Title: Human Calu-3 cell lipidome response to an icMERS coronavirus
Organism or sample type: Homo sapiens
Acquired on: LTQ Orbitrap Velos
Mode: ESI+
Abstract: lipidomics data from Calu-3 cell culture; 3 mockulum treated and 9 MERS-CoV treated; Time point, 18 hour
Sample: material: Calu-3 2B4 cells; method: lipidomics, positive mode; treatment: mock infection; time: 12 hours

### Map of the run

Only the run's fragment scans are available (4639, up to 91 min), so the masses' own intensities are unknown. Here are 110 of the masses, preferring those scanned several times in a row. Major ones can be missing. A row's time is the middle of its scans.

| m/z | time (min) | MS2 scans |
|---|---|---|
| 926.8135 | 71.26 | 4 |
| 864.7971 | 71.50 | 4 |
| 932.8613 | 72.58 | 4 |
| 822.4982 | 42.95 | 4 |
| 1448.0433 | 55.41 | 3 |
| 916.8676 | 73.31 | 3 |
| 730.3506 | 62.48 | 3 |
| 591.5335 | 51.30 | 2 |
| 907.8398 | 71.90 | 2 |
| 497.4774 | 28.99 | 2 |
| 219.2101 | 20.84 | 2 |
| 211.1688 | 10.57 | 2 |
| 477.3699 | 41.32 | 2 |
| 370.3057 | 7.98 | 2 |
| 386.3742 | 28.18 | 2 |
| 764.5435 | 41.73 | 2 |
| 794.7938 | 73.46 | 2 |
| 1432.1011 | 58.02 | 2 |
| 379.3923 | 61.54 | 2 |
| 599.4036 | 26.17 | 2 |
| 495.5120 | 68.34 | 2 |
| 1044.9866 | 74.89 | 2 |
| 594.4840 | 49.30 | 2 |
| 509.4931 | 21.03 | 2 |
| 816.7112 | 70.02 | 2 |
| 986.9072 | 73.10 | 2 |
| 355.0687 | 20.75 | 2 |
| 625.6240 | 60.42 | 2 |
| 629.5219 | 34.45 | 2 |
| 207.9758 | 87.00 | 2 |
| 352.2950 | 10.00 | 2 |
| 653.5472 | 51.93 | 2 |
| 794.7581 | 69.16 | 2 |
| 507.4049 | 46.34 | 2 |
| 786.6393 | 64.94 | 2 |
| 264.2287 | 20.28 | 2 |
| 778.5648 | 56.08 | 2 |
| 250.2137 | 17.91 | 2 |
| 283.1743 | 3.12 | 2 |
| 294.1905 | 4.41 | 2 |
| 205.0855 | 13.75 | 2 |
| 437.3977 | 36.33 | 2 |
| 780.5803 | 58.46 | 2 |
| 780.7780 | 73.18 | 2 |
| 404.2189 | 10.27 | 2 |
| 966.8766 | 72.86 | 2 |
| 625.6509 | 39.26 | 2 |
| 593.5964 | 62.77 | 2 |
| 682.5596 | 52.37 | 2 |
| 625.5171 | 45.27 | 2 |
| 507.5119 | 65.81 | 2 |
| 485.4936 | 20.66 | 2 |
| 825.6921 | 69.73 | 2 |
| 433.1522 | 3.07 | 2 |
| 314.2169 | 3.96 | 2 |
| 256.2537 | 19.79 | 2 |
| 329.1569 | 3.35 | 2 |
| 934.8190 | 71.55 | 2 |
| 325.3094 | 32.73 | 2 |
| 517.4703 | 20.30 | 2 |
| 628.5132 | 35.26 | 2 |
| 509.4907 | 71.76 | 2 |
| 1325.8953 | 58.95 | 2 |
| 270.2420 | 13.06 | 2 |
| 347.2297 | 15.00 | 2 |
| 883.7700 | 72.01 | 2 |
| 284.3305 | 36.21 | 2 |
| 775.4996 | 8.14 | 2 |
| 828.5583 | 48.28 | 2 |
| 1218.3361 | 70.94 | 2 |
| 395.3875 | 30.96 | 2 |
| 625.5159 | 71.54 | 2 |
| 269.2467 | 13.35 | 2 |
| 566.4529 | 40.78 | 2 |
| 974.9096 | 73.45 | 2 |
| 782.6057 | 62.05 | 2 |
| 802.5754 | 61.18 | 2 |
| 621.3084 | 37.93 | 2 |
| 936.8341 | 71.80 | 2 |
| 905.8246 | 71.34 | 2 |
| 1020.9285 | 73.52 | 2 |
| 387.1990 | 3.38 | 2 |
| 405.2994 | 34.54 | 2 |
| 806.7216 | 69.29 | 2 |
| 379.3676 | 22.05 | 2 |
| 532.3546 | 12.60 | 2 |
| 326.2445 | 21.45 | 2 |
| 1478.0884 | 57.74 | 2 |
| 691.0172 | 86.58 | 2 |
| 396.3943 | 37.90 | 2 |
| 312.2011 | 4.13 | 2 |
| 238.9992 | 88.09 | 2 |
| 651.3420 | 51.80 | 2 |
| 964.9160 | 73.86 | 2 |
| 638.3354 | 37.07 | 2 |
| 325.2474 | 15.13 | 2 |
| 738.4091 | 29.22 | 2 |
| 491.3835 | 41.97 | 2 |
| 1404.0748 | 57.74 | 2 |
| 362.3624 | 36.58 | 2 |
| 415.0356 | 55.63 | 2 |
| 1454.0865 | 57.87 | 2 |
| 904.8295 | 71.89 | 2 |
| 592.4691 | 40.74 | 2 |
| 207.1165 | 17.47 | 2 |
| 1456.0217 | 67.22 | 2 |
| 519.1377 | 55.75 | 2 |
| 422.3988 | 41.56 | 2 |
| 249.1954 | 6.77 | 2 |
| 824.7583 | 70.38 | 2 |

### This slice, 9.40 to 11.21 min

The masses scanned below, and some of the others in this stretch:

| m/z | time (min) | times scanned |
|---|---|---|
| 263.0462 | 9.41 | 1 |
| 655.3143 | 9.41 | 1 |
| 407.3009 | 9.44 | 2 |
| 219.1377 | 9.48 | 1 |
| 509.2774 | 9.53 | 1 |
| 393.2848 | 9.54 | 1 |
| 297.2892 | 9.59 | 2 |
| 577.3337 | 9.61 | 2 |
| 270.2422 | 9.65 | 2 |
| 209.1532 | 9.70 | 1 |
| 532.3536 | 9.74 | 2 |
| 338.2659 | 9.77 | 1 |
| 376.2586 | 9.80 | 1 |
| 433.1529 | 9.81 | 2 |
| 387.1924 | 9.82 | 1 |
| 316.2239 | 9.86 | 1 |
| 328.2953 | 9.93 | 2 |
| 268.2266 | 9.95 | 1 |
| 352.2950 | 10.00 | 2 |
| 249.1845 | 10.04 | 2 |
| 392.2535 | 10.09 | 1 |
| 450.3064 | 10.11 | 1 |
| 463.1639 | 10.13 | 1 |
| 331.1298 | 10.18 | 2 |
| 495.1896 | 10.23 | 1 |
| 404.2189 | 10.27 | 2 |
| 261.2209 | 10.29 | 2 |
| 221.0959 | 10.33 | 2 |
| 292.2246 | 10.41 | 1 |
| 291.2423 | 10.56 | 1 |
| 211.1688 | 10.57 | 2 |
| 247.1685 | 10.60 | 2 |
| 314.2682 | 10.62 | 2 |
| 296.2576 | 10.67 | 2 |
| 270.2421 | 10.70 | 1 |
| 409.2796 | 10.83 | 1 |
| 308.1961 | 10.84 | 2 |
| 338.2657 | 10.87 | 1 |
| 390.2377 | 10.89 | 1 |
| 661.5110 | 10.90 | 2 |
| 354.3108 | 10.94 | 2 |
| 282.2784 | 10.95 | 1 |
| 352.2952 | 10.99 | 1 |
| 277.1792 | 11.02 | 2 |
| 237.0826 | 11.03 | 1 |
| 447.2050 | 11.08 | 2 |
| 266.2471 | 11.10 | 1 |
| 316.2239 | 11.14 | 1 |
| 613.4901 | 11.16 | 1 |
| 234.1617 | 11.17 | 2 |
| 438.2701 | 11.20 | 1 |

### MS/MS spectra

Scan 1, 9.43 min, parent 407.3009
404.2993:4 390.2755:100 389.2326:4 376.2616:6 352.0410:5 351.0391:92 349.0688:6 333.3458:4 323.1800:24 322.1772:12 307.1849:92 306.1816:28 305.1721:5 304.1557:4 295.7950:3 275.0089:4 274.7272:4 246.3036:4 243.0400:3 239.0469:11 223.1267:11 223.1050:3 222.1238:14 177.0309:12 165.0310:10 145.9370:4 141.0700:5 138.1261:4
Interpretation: Tentative composition C22H39N4O3+. A better scan would help confirm this.

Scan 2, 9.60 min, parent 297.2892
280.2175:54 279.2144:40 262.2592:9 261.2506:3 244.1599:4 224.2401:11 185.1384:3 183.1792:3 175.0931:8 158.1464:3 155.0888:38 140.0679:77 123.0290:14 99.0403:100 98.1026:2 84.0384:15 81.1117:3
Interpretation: Composition C18H37N2O+; not identified further. A better scan would help confirm this. Some main peaks are unassigned, so the spectrum may be mixed.

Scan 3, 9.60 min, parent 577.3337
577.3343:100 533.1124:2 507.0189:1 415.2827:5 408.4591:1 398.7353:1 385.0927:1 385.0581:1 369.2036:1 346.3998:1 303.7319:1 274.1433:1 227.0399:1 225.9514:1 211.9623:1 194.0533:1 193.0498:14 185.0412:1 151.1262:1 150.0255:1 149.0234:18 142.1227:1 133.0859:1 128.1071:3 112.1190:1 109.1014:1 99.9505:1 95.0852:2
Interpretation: Tentative composition C30H50NaO9+. A better scan would help confirm this. Confidence 0.70.
Fragment ions:
  95.0852 = C7H11+
  109.1014 = C8H13+
  133.0859 = C6H13O3+
  149.0234 = C8H5O3+
  193.0498 = C10H9O4+
  415.2827 = C24H40NaO4+
  577.3343 = precursor

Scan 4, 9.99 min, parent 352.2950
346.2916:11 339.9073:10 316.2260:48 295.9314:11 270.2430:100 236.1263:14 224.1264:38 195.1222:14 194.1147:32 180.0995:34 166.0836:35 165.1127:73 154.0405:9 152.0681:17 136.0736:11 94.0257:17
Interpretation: Composition C20H38N3O2+; not identified further. A better scan would help confirm this.

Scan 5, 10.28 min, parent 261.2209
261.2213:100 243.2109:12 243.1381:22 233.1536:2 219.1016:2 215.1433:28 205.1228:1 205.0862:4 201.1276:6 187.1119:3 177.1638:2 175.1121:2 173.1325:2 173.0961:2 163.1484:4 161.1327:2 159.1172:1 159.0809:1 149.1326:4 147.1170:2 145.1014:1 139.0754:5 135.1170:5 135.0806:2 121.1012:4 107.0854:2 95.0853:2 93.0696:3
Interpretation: Composition C18H29O+; not identified further.

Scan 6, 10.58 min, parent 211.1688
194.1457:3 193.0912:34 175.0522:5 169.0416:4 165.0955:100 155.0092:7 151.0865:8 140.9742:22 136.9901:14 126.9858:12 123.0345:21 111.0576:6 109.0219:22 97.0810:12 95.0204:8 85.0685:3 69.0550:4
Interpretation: Tentative composition C13H23O2+. A better scan would help confirm this. Some main peaks are unassigned, so the spectrum may be mixed.

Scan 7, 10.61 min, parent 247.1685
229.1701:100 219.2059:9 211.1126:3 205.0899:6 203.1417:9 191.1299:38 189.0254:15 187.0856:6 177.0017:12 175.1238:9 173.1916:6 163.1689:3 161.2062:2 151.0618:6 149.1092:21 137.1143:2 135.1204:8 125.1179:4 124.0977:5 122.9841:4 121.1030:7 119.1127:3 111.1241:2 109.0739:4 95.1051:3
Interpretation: Composition C16H23O2+; not identified further. A better scan would help confirm this. Some main peaks are unassigned, so the spectrum may be mixed.

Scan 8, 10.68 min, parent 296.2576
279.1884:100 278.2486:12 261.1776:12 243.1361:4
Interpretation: Tentative composition C18H34NO2+. Another ion of the same compound would help confirm this. Some main peaks are unassigned, so the spectrum may be mixed.

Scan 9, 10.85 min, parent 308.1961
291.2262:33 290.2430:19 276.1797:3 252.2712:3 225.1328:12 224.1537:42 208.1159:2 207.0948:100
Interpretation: Tentative composition C16H26N3O3+. A better scan would help confirm this. Some main peaks are unassigned, so the spectrum may be mixed.

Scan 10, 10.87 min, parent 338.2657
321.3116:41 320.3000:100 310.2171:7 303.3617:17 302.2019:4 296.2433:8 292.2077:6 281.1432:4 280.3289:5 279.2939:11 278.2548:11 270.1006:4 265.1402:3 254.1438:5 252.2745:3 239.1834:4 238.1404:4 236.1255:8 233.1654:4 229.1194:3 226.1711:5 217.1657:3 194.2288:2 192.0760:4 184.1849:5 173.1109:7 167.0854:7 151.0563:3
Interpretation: Tentative composition C18H37NNaO3+. Another ion of the same compound would help confirm this.

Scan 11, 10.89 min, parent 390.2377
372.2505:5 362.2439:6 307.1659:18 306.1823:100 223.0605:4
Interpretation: Ion C21H32N3O4+, likely [M+H]+ of C21H31N3O4; structure open. Confidence 0.75.
Fragment ions:
  306.1823 = C16H24N3O3+ (C5H8O lost)
  307.1659 = C16H23N2O4+ (C5H9N lost)
  362.2439 = C20H32N3O3+ (CO lost)

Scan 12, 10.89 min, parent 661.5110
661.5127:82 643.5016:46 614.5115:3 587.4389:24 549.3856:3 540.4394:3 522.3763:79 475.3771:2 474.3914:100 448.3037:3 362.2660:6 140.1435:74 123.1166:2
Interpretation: Neutral losses: H2O to 643.5016. Small ions: 140.1435 C9H18N+. Tentative formulas, best first: C37H70N2NaO6+, score 0.12. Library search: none.

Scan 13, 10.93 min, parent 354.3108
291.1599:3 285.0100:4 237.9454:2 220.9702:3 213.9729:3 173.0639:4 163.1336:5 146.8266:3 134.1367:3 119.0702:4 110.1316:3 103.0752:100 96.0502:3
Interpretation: Likely siloxane background ion. A better scan would help confirm this. Confidence 0.93.

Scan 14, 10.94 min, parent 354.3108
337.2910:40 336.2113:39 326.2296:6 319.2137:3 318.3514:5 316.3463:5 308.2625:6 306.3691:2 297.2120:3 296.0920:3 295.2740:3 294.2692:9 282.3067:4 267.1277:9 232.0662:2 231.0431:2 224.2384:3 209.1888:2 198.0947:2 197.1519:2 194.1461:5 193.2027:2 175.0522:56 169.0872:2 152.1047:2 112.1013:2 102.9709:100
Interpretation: Likely siloxane background ion. A better scan would help confirm this. Confidence 0.93.

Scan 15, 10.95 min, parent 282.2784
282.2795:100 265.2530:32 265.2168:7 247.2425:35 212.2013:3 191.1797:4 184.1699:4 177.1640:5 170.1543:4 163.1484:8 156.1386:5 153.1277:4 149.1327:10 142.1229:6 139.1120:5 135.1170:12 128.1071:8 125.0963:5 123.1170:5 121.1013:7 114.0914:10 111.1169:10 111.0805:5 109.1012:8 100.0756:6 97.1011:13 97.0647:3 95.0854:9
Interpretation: A weak lead: FA 18:1 amide, C18H35NO, [M+H]+. Confidence 0.61.
Fragment ions:
  95.0854 = C7H11+
  97.0647 = C6H9O+
  97.1011 = C7H13+
  100.0756 = C5H10NO+
  109.1012 = C8H13+
  111.0805 = C7H11O+
  111.1169 = C8H15+
  114.0914 = C6H12NO+
  121.1013 = C9H13+
  123.1170 = C9H15+
  125.0963 = C8H13O+
  128.1071 = C7H14NO+
  135.1170 = C10H15+
  139.1120 = C9H15O+
  142.1229 = C8H16NO+
  149.1327 = C11H17+
  153.1277 = C10H17O+
  156.1386 = C9H18NO+
  170.1543 = C10H20NO+
  184.1699 = C11H22NO+ (C7H14 lost)
  212.2013 = C13H26NO+ (C5H10 lost)
  247.2425 = C18H31+ (H2O + NH3 lost)
  265.2530 = C18H33O+ (NH3 lost)
  282.2795 = precursor

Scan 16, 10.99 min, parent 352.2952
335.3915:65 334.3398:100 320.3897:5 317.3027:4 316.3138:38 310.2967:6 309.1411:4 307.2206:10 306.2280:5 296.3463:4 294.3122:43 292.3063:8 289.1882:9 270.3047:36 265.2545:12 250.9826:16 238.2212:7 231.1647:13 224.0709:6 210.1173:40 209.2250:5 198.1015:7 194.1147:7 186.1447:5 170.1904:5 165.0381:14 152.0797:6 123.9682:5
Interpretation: Tentative composition C20H38N3O2+. A better scan would help confirm this. Some main peaks are unassigned, so the spectrum may be mixed.

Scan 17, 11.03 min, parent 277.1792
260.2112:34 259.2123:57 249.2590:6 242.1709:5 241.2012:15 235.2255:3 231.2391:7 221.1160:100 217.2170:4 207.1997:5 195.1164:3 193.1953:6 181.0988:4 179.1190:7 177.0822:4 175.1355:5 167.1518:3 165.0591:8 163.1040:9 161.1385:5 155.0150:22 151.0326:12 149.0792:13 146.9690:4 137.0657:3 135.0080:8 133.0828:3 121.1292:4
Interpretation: Composition C17H25O3+; not identified further. A better scan would help confirm this. Some main peaks are unassigned, so the spectrum may be mixed.

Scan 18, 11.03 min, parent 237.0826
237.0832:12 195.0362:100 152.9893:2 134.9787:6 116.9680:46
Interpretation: Likely inorganic or metal-containing ion. Confidence 0.93.

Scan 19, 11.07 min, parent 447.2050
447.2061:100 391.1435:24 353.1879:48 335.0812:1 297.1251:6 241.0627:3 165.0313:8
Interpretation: Neutral losses: C4H8 to 391.1435. Tentative formulas, best first: C21H37O6P2+, score 0.39. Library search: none.

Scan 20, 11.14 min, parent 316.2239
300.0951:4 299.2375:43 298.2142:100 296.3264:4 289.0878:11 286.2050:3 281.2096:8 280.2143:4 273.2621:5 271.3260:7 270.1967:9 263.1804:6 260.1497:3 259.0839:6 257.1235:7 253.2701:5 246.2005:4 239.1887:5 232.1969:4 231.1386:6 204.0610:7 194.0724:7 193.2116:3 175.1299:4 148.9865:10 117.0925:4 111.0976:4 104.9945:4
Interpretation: Tentative composition C18H31NNaO2+. Another ion of the same compound would help confirm this. Confidence 0.69.
Fragment ions:
  104.9945 = C4H2NaO2+
  298.2142 = C18H29NNaO+ (H2O lost)

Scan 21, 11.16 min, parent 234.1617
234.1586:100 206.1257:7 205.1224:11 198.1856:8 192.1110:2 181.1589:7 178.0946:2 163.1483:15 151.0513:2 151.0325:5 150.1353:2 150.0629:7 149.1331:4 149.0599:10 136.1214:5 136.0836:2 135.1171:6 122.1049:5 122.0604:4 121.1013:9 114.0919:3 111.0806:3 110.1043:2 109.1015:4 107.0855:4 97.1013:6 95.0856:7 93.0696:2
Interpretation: Neutral losses: HCl to 198.1856. Small ions: 163.1483 C12H19+, 149.1331 C11H17+, 135.1171 C10H15+, 122.0604 C7H8NO+, 121.1013 C9H13+, 114.0919 C6H12NO+, 111.0806 C7H11O+, 109.1015 C8H13+, 107.0855 C8H11+, 97.1013 C7H13+, 95.0856 C7H11+, 93.0696 C7H9+. No confident formula. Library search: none.

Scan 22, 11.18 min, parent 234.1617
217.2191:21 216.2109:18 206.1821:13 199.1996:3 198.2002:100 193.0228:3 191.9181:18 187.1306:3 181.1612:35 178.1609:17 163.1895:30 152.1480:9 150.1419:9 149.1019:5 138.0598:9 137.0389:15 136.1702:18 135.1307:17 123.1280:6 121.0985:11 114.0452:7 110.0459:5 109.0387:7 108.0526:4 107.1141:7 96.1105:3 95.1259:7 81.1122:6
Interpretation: Tentative composition C12H25ClNO+. A better scan would help confirm this. Some main peaks are unassigned, so the spectrum may be mixed.

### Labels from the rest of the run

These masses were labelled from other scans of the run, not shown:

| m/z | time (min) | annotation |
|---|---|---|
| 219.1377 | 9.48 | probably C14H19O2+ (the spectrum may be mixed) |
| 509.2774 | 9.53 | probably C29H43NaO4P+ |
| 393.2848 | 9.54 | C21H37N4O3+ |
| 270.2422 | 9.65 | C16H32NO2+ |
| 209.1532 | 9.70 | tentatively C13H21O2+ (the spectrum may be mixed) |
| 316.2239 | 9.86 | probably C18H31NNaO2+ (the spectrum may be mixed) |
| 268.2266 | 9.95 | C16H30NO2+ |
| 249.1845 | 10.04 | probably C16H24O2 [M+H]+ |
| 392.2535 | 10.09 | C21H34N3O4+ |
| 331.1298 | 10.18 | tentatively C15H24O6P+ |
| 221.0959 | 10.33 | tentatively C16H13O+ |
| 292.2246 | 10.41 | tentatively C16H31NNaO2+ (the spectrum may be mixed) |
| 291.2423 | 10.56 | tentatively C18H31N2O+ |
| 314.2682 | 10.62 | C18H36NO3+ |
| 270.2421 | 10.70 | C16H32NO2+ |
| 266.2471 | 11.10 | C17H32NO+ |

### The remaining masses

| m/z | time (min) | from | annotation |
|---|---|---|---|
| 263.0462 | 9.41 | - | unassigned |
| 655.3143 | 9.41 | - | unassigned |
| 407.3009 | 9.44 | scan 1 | tentatively C22H39N4O3+ |
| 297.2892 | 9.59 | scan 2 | probably C18H37N2O+ (the spectrum may be mixed) |
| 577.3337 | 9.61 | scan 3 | tentatively C30H50NaO9+ |
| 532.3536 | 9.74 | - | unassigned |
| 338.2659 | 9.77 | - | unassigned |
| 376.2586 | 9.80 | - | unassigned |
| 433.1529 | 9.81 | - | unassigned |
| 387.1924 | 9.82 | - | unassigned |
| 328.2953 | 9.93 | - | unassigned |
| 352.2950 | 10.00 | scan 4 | probably C20H38N3O2+ |
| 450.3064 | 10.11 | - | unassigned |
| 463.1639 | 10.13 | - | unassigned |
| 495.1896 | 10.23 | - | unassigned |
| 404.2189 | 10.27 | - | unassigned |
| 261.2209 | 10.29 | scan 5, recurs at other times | probably C18H29O+ (perhaps background, or a peak's tail) |
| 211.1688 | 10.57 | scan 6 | tentatively C13H23O2+ (the spectrum may be mixed) |
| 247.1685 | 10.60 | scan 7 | probably C16H23O2+ (the spectrum may be mixed) |
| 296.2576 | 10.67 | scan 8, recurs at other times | tentatively C18H34NO2+ (the spectrum may be mixed) (perhaps background, or a peak's tail) |
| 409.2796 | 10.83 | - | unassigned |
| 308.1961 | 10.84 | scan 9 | tentatively C16H26N3O3+ (the spectrum may be mixed) |
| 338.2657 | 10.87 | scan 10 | tentatively C18H37NNaO3+ |
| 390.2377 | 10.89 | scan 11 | probably C21H31N3O4 [M+H]+ |
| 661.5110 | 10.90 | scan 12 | unassigned |
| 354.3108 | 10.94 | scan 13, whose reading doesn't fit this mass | unassigned |
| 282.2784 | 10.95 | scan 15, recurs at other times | tentatively FA 18:1 amide, C18H35NO [M+H]+, usually a lab contaminant (perhaps background, or a peak's tail) |
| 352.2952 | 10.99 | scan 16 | tentatively C20H38N3O2+ (the spectrum may be mixed) |
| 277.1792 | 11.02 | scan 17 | probably C17H25O3+ (the spectrum may be mixed) |
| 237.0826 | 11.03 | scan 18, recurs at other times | probably an inorganic or metal-containing ion (perhaps background, or a peak's tail) |
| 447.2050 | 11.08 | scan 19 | unassigned |
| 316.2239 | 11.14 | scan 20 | tentatively C18H31NNaO2+ |
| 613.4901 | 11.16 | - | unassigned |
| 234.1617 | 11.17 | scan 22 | tentatively C12H25ClNO+ (the spectrum may be mixed) |
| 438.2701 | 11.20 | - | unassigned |